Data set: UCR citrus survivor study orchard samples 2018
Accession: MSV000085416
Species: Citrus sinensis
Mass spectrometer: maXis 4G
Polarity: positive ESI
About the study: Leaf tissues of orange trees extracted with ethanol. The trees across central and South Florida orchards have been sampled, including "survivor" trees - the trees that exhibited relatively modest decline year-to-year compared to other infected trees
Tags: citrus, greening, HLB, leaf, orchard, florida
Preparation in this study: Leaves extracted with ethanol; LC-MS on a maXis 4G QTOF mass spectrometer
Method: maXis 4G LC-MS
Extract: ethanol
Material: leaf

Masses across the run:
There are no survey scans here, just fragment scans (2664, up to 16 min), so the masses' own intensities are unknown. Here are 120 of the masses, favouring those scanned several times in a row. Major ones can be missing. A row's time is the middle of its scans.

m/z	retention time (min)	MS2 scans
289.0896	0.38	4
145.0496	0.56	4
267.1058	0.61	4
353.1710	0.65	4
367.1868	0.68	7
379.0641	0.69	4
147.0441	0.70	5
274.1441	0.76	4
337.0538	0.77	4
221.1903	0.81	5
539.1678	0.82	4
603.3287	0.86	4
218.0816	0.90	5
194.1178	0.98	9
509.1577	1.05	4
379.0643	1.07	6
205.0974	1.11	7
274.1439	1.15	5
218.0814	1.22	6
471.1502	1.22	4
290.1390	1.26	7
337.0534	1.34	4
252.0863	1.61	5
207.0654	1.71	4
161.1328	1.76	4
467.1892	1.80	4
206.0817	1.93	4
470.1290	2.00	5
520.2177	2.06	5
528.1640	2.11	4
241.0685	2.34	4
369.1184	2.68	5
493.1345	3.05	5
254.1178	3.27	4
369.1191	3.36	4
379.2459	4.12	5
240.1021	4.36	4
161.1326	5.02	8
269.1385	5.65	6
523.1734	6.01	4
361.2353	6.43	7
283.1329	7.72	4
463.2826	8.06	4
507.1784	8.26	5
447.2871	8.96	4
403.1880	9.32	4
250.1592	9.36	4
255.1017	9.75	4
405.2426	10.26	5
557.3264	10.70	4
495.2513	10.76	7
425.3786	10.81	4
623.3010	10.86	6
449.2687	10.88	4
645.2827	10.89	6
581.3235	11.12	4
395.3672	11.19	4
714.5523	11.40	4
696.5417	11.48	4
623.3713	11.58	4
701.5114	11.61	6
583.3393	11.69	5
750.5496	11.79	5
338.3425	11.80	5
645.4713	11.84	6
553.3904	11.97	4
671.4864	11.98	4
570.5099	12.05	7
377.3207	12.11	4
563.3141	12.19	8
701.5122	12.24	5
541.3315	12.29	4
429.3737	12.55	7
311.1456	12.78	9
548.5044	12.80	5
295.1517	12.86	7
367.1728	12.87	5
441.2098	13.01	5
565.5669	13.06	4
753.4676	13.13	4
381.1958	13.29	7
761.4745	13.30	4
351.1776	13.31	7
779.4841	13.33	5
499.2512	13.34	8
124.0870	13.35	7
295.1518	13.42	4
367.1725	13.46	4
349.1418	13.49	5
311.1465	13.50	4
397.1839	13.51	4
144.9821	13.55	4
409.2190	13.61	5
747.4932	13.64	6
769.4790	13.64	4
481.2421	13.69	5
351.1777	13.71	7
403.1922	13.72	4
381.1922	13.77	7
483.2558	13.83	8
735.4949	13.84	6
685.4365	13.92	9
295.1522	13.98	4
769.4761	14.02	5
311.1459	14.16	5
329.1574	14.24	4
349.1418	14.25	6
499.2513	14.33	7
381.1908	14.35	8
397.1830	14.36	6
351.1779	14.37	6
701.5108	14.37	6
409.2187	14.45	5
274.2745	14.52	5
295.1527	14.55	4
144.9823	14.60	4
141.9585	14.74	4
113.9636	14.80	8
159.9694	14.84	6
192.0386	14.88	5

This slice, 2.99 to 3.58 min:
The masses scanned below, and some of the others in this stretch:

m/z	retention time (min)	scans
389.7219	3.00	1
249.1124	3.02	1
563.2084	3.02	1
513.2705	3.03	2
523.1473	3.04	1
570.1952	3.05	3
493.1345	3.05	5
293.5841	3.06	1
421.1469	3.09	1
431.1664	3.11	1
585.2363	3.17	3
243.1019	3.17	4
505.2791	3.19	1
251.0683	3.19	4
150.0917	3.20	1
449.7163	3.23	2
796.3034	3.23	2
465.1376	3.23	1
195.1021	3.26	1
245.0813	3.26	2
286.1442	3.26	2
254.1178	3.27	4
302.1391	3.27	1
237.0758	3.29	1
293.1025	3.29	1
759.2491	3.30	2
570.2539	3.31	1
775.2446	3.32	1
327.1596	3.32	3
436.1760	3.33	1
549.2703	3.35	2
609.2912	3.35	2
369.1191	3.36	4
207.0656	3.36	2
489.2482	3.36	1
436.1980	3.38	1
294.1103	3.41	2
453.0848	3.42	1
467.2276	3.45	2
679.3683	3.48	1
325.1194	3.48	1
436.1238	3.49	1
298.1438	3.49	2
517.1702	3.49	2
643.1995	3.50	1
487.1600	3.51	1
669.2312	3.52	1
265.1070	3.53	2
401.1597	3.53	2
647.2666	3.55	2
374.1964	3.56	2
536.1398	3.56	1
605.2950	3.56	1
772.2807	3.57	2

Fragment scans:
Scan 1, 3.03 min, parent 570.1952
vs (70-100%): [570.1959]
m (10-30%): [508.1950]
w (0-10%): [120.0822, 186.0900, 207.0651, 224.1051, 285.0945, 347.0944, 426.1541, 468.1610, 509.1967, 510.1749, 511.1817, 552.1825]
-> C27H33NNaO11+; most likely C27H33NO11 as [M+Na]+. No structure assigned. Confidence 0.89.
Peaks:
m/z 207.0651 C11H11O4+
m/z 224.1051 C13H15NNaO+
m/z 285.0945 C11H18NaO7+
m/z 347.0944 C12H20NaO10+
m/z 426.1541 C23H24NO7+ (C4H9NaO4 lost)
m/z 468.1610 C23H27NNaO8+ (C4H6O3 lost)
m/z 508.1950 C26H31NNaO8+ (CH2O3 lost)
m/z 552.1825 C27H31NNaO10+ (H2O lost)
m/z 570.1959 C27H33NNaO11+ precursor

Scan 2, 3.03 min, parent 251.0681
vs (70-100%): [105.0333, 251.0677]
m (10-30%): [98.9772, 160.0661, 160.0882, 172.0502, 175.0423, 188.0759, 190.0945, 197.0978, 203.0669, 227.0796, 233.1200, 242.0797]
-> Composition C14H12NaO3+; not identified further. This ion alone may not settle the call.

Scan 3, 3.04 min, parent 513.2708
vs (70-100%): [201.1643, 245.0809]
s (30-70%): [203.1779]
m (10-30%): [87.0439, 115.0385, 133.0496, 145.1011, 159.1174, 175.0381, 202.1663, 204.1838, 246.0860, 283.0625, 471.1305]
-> Low-mass fragments fit 145.1011 C11H13+, 133.0496 C5H9O4+, 115.0385 C5H7O3+, 87.0439 C4H7O2+.

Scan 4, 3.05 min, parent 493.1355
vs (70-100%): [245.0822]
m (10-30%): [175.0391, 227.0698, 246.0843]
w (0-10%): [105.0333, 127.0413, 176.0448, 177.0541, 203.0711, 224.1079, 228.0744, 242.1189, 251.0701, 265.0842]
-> Composition C23H25O12+; not identified further.

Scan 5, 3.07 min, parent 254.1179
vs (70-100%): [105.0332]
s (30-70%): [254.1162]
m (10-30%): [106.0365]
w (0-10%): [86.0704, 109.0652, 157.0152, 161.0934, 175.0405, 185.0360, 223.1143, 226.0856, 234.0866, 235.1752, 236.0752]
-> Composition C16H16NO2+; not identified further. This scan alone may not settle the call. Confidence 0.92.
Peaks:
m/z 105.0332 C7H5O+ (C9H11NO lost)
m/z 254.1162 C16H16NO2+ precursor

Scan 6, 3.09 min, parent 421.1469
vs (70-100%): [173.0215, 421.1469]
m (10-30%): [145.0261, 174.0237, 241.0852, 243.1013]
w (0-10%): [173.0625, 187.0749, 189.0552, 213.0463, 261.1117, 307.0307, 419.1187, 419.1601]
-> Ion formula probably C19H26NaO9+. Confidence 0.58.
Peaks:
m/z 145.0261 C7H6NaO2+
m/z 173.0215 C8H6NaO3+
m/z 243.1013 C15H15O3+
m/z 261.1117 C15H17O4+ (C4H9NaO5 lost)
m/z 421.1469 C19H26NaO9+ precursor

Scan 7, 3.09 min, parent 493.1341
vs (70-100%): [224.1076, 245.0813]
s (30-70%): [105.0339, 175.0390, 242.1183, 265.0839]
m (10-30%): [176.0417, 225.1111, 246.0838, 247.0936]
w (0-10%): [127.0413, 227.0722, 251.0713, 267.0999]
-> Composition C23H25O12+; not identified further.

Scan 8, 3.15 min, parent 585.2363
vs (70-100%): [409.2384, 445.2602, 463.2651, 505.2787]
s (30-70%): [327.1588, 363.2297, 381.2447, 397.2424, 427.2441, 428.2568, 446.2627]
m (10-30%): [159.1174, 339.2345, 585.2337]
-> Mass differences fit SO3 to 505.2787.

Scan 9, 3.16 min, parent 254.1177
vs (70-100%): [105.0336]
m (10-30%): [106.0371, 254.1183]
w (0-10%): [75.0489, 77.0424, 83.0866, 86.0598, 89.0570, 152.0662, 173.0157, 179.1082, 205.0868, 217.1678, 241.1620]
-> Composition C16H16NO2+; not identified further. This scan alone may not settle the call. Confidence 0.92.
Peaks:
m/z 105.0336 C7H5O+ (C9H11NO lost)
m/z 254.1183 C16H16NO2+ precursor

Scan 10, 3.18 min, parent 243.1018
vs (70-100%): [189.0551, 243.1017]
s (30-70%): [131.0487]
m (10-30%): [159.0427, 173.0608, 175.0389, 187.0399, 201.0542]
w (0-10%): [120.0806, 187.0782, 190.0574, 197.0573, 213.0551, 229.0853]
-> Tentative formulas, best first: C15H15O3+, score 0.93. If C15H15O3+: assigned product ions: 229.0853 C14H13O3+, 213.0551 C13H9O3+, 201.0542 C12H9O3+, 189.0551 C11H9O3+, 187.0399 C11H7O3+, 175.0389 C10H7O3+, 131.0487 C9H7O+. Mass differences fit C3H6 to 201.0542, C4H8 to 187.0399, C5H8 to 175.0389.

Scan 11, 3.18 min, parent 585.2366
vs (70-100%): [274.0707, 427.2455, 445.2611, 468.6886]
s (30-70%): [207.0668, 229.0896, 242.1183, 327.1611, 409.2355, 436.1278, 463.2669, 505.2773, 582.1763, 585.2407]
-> Unassigned.

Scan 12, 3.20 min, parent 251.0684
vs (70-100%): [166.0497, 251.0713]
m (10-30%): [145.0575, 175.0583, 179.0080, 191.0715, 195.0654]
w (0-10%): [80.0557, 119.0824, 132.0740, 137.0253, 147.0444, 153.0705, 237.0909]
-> Unassigned.

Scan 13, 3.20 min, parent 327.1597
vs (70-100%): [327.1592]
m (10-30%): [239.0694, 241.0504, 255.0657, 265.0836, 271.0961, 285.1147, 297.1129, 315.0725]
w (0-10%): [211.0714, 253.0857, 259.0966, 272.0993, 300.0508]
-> C20H23O4+; most likely C20H22O4 as [M+H]+. No structure assigned. Confidence 0.94.
Structure candidates for C20H22O4 [M+H]+, most likely first:
Dentatin, C=CC(C)(C)c1c2c(c(OC)c3ccc(=O)oc13)C=CC(C)(C)O2, p=0.29
C=CC(C)(C)c1c(OC)c2c(c3ccc(=O)oc13)OC(C)(C)C=C2, p=0.17
something else, p=0.54
Peaks:
m/z 239.0694 C15H11O3+ (C5H12O lost)
m/z 241.0504 C14H9O4+ (C6H14 lost)
m/z 253.0857 C16H13O3+ (C4H10O lost)
m/z 255.0657 C15H11O4+ (C5H12 lost)
m/z 259.0966 C15H15O4+ (C5H8 lost)
m/z 271.0961 C16H15O4+ (C4H8 lost)
m/z 297.1129 C18H17O4+ (C2H6 lost)
m/z 327.1592 C20H23O4+ precursor

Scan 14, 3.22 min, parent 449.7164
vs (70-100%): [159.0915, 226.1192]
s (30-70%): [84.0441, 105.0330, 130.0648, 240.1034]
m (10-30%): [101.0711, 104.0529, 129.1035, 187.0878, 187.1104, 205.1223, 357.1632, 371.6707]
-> Low-mass fragments fit 159.0915 C10H11N2+, 130.0648 C9H8N+, 101.0711 C4H9N2O+, 84.0441 C4H6NO+.

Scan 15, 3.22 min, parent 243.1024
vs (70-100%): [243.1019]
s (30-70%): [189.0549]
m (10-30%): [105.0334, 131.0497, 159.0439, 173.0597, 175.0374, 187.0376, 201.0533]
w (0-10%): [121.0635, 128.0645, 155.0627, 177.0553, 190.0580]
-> Composition C15H15O3+; not identified further. This scan alone may not settle the call. Confidence 0.92.
Structure candidates, most likely first:
Auraptenol, C=C(C)C(O)Cc1c(OC)ccc2ccc(=O)oc12 as [M+H-H2O]+, p=0.14
Micromarin F, COc1ccc2ccc(=O)oc2c1CC=C(C)CO as [M+H-H2O]+, p=0.07
Meranzin, COc1ccc2ccc(=O)oc2c1CC(O)C(C)(C)O as [M+H-2H2O]+, p=0.03
something else, p=0.76
Peaks:
m/z 105.0334 C7H5O+ (C8H10O2 lost)
m/z 131.0497 C9H7O+ (C6H8O2 lost)
m/z 159.0439 C10H7O2+ (C5H8O lost)
m/z 173.0597 C11H9O2+ (C4H6O lost)
m/z 177.0553 C10H9O3+ (C5H6 lost)
m/z 189.0549 C11H9O3+ (C4H6 lost)
m/z 243.1019 C15H15O3+ precursor

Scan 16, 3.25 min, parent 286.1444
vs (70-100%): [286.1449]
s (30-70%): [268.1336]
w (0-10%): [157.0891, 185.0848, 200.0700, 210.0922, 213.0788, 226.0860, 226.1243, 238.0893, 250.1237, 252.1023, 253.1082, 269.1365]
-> C17H20NO3+; most likely C17H19NO3 as [M+H]+. No structure assigned. Confidence 0.97.
Peaks:
m/z 200.0700 C12H10NO2+ (C5H10O lost)
m/z 210.0922 C14H12NO+ (C3H8O2 lost)
m/z 213.0788 C13H11NO2+•
m/z 226.0860 C14H12NO2+ (C3H8O lost)
m/z 252.1023 C16H14NO2+
m/z 268.1336 C17H18NO2+ (H2O lost)
m/z 286.1449 C17H20NO3+ precursor

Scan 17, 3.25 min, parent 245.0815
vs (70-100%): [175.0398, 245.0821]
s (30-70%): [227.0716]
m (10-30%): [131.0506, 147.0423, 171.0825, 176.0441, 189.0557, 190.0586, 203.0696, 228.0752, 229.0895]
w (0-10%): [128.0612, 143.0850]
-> Ion formula probably C14H13O4+. This scan alone may not settle the call.

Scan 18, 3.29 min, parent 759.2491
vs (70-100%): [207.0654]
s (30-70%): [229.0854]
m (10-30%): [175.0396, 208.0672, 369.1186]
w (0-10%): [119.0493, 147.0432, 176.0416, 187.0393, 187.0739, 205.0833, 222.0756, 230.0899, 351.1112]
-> Ion formula probably C37H43O17+. Confidence 0.87.
Peaks:
m/z 119.0493 C8H7O+
m/z 147.0432 C9H7O2+
m/z 175.0396 C10H7O3+
m/z 187.0393 C11H7O3+
m/z 207.0654 C11H11O4+
m/z 229.0854 C14H13O3+
m/z 369.1186 C17H21O9+

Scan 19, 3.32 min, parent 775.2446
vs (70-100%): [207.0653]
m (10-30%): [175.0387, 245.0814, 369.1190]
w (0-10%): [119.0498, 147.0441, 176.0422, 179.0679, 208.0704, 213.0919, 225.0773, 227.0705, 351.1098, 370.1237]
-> Ion formula probably C37H43O18+. Confidence 0.79.
Peaks:
m/z 147.0441 C9H7O2+
m/z 175.0387 C10H7O3+
m/z 207.0653 C11H11O4+
m/z 245.0814 C14H13O4+
m/z 369.1190 C17H21O9+

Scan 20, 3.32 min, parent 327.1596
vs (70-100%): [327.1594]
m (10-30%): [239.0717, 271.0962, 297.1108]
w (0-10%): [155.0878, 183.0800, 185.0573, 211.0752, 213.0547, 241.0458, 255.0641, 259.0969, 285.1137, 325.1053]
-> Composition C20H23O4+; not identified further. This scan alone may not settle the call.

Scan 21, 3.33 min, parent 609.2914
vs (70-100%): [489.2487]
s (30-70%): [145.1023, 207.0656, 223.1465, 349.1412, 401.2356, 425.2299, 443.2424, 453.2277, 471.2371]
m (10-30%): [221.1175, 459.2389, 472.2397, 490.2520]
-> Ion formula probably C31H45O12+. This scan alone may not settle the call.

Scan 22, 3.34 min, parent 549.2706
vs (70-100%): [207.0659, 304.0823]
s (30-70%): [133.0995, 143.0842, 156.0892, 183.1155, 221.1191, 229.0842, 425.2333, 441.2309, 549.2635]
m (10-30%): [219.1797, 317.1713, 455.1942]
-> Ion formula probably C29H41O10+. This scan alone may not settle the call.

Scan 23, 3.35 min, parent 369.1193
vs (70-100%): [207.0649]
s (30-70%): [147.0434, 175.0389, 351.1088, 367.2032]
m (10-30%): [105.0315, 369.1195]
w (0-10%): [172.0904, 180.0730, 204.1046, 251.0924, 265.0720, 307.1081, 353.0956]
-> Composition C17H21O9+; not identified further. Confidence 0.98. Likely class: Cinnamic acids and derivatives. This scan alone may not settle the call.
Structure candidates for C17H22O10 [M+H-H2O]+, most likely first:
COc1cc(C=CC(=O)OCC(O)C(O)C(O)C(O)C=O)cc(OC)c1O, p=0.15
COc1cc(C=CC(=O)OCC2OC(O)C(O)C(O)C2O)cc(OC)c1O, p=0.09
Sinapoylhexoside, COc1cc(C=CC(=O)OC2OC(CO)C(O)C(O)C2O)cc(OC)c1O, p=0.09
something else, p=0.67
Peaks:
m/z 147.0434 C9H7O2+
m/z 175.0389 C10H7O3+ (C7H14O6 lost)
m/z 207.0649 C11H11O4+ (C6H10O5 lost)
m/z 369.1195 C17H21O9+ precursor

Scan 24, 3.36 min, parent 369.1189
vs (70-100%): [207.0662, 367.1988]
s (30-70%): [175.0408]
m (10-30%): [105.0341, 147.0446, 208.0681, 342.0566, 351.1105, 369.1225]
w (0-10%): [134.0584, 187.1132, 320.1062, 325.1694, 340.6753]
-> Ion formula probably C17H21O9+.

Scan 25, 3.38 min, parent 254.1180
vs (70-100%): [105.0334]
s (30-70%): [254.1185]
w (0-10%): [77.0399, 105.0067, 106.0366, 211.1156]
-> Composition C16H16NO2+; not identified further. Confidence 0.98.
Peaks:
m/z 105.0334 C7H5O+ (C9H11NO lost)
m/z 254.1185 C16H16NO2+ precursor

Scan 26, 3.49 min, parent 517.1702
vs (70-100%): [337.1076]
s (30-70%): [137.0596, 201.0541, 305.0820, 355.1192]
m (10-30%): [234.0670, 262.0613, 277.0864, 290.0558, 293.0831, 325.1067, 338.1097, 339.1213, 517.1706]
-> Composition C26H29O11+; not identified further. Confidence 0.99. Likely class: 2-arylbenzofuran flavonoids.
Peaks:
m/z 137.0596 C8H9O2+
m/z 201.0541 C12H9O3+
m/z 234.0670 C16H10O2+•
m/z 262.0613 C17H10O3+•
m/z 277.0864 C18H13O3+
m/z 325.1067 C19H17O5+ (C7H12O6 lost)
m/z 337.1076 C20H17O5+ (C6H12O6 lost)
m/z 339.1213 C20H19O5+ (C6H10O6 lost)
m/z 517.1706 C26H29O11+ precursor

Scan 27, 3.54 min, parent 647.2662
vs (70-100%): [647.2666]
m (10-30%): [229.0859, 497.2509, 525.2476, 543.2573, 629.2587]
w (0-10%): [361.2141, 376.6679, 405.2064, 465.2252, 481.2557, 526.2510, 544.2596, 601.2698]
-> Ion formula probably C31H44NaO13+. Confidence 0.73.
Peaks:
m/z 229.0859 C14H13O3+
m/z 361.2141 C23H30NaO2+
m/z 481.2557 C27H38NaO6+ (C4H6O7 lost)
m/z 497.2509 C27H38NaO7+ (C4H6O6 lost)
m/z 629.2587 C31H42NaO12+ (H2O lost)
m/z 647.2666 C31H44NaO13+ precursor

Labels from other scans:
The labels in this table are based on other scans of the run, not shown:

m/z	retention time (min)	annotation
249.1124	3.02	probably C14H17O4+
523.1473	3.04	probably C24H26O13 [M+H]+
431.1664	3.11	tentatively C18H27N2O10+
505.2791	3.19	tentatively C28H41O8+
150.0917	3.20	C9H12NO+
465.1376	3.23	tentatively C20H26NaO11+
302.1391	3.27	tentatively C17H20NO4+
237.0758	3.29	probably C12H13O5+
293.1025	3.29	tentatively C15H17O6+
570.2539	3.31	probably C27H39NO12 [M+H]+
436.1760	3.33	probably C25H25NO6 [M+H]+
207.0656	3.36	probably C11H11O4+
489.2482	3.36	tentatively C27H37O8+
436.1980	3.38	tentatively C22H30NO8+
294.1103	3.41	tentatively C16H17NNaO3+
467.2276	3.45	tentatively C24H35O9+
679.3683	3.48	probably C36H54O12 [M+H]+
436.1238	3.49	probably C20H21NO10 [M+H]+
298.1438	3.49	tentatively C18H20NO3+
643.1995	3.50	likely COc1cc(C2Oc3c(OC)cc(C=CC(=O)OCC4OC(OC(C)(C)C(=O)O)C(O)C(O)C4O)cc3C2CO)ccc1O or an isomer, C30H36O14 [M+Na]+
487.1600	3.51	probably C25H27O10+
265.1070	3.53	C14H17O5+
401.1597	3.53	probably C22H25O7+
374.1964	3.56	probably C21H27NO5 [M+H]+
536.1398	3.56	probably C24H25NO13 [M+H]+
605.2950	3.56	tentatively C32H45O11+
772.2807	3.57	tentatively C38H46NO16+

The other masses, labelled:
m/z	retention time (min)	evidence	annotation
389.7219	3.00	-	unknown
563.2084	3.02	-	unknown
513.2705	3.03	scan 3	unknown
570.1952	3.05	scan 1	probably C27H33NO11 [M+Na]+
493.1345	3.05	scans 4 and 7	probably C23H25O12+
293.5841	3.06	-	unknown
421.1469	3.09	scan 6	tentatively C19H26NaO9+
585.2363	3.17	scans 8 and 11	unknown
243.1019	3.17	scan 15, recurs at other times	probably C15H15O3+ (perhaps background, or a peak's tail)
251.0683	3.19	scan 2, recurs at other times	probably C14H12NaO3+ (perhaps background, or a peak's tail)
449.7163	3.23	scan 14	unknown
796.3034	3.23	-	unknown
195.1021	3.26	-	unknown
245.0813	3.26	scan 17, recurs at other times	tentatively C14H13O4+ (perhaps background, or a peak's tail)
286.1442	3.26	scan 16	probably C17H19NO3 [M+H]+
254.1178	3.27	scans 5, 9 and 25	probably C16H16NO2+
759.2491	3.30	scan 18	tentatively C37H43O17+
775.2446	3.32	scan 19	tentatively C37H43O18+
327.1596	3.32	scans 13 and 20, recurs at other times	probably C20H22O4 [M+H]+ (perhaps background, or a peak's tail)
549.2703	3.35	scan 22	tentatively C29H41O10+
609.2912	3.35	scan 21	tentatively C31H45O12+
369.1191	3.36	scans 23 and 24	probably C17H21O9+
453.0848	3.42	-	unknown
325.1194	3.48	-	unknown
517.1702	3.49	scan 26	C26H29O11+
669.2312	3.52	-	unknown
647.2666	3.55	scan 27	tentatively C31H44NaO13+